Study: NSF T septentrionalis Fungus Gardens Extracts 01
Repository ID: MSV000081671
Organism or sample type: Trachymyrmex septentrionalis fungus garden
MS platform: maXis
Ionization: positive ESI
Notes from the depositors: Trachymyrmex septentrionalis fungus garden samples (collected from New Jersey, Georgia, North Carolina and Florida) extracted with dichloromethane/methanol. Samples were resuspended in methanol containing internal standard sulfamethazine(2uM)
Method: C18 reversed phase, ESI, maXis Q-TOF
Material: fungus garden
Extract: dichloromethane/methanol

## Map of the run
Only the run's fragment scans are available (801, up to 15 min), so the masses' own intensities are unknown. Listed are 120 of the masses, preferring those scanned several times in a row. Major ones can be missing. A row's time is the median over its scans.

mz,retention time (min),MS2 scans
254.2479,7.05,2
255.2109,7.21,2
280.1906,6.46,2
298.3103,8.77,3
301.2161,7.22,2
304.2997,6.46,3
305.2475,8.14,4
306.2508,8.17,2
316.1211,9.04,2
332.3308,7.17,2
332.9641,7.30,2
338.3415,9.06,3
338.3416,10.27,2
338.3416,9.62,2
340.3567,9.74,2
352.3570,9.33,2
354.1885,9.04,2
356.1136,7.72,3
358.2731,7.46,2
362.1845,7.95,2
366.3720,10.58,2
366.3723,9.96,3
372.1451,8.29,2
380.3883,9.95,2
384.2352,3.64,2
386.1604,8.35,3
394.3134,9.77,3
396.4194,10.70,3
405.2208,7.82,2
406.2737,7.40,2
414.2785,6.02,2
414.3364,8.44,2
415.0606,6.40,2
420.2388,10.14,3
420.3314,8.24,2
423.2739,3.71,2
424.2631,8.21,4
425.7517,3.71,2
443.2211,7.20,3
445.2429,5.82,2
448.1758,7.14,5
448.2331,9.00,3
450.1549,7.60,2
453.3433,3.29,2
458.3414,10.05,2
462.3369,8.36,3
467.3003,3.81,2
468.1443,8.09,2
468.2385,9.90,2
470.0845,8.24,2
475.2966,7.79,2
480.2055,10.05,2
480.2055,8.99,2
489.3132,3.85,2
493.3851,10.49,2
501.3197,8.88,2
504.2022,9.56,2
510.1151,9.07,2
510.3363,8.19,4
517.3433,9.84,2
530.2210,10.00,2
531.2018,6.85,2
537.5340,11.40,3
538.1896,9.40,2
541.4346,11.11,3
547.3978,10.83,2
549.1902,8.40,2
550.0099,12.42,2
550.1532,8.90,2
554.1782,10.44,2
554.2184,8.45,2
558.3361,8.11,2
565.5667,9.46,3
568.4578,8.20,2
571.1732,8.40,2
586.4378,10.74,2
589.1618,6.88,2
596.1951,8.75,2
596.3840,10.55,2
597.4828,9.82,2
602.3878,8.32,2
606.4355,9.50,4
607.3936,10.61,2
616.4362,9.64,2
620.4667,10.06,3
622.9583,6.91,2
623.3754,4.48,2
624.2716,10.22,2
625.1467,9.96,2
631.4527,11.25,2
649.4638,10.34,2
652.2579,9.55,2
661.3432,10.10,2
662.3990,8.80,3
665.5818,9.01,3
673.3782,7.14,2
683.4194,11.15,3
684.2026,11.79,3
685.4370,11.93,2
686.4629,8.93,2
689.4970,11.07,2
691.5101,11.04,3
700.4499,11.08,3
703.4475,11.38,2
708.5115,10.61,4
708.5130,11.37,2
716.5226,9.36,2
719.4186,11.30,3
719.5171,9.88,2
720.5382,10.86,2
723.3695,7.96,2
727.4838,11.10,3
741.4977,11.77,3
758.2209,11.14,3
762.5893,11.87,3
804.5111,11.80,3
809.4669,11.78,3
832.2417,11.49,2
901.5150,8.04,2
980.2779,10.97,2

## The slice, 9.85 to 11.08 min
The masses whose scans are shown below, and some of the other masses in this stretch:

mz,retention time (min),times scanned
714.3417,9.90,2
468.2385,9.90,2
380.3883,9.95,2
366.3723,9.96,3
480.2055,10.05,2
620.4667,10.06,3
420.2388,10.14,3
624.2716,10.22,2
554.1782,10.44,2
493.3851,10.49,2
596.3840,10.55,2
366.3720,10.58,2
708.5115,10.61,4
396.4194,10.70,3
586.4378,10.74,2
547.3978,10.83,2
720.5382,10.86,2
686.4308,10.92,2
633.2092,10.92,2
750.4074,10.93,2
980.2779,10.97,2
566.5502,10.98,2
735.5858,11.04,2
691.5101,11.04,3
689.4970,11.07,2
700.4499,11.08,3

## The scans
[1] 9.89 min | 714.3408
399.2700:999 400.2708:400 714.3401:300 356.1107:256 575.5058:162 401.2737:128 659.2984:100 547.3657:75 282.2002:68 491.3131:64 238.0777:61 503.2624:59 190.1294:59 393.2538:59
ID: Formula C38H44FN7O6 ([M+H]+), rings plus double bonds: 20. No structure assigned.
Assigned peaks:
  714.3401 C38H45FN7O6+ (precursor)
  659.2984 C35H40FN6O6+ loss of C3H5N
  190.1294 C6H16N5O2+

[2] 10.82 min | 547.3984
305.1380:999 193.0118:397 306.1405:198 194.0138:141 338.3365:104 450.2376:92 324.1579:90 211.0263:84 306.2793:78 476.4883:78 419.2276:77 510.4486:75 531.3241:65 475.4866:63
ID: Tentatively Tris(2-ethylhexyl)trimellitate, CCCCC(CC)COC(=O)c1ccc(C(=O)OCC(CC)CCCC)c(C(=O)OCC(CC)CCCC)c1 or a related isomer (C33H54O6, [M+H]+). This scan alone may not settle the call. Confidence 0.54.
Assigned peaks:
  305.1380 C17H21O5+
Possible structures for C33H54O6 [M+H]+ (probability):
  0.28 Tris(2-ethylhexyl)trimellitate, CCCCC(CC)COC(=O)c1ccc(C(=O)OCC(CC)CCCC)c(C(=O)OCC(CC)CCCC)c1
  0.23 trioctyl benzene-1,2,4-tricarboxylate, CCCCCCCCOC(=O)c1ccc(C(=O)OCCCCCCCC)c(C(=O)OCCCCCCCC)c1
  0.04 CCCCCC(C)COC(=O)c1ccc(C(=O)OCCC(C)CCCC)c(C(=O)OCCCCC(C)CC)c1
  0.45 not listed

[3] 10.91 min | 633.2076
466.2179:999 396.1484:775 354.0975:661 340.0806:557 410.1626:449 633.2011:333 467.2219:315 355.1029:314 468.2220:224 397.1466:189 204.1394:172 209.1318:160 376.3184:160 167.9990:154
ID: Ion C32H31F2N6O4S+; neutral C32H30F2N6O4S, RDBE 20; structure open.
Assigned peaks:
  633.2011 C32H31F2N6O4S+ (precursor)
  204.1394 C10H19FNO2+

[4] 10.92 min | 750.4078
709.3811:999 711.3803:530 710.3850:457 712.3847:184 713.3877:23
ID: Unassigned.

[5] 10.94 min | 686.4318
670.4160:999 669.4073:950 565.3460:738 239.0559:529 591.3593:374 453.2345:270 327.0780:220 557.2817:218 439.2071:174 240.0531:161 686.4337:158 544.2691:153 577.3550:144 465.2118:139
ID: Neutral losses: NH3 to 669.4073.

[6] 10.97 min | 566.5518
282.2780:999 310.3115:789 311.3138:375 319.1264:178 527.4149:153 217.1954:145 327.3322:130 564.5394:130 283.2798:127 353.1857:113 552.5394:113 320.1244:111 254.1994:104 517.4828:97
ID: Ion formula probably C36H72NO3+. Confidence 0.64.
Assigned peaks:
  310.3115 C20H40NO+
  282.2780 C18H36NO+
  217.1954 C16H25+

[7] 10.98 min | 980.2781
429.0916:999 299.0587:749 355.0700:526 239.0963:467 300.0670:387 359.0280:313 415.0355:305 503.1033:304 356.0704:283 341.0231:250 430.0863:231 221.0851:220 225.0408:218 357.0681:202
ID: Likely siloxane background ion. This scan alone may not settle the call. Confidence 0.93.

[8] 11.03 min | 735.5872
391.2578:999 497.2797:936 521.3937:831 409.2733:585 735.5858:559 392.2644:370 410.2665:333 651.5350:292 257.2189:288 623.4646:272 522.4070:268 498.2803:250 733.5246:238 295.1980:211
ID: Ion formula probably C43H79N2O7+.

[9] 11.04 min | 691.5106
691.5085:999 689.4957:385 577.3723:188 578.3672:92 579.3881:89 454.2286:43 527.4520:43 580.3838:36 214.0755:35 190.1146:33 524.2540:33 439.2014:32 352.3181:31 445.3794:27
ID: Ion formula probably C39H72NaO8+. Another ion of the same compound would help confirm this.

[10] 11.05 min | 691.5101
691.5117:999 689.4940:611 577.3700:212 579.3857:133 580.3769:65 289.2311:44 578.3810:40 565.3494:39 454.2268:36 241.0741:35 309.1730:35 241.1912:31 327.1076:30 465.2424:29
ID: Ion formula probably C39H72NaO8+. Another ion of the same compound would help confirm this.

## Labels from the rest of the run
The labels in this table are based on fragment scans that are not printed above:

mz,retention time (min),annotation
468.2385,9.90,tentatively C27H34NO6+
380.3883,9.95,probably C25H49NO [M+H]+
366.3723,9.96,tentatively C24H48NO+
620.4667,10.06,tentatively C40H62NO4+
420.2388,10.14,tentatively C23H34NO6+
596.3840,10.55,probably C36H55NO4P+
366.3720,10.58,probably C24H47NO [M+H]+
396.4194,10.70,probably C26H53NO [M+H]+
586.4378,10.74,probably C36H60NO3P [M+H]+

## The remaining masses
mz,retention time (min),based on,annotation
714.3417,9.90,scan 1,probably C38H44FN7O6 [M+H]+
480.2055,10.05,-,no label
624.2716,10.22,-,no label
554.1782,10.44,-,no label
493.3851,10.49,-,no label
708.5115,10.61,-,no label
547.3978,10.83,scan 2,"tentatively Tris(2-ethylhexyl)trimellitate or an isomer, C33H54O6 [M+H]+, usually a lab contaminant"
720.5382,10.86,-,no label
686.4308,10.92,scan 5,no label
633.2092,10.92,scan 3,C32H31F2N6O4S+
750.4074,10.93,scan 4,no label
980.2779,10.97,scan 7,probably a siloxane background ion
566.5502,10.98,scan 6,tentatively C36H72NO3+
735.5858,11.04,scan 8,tentatively C43H79N2O7+
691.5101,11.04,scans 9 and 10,tentatively C39H72NaO8+
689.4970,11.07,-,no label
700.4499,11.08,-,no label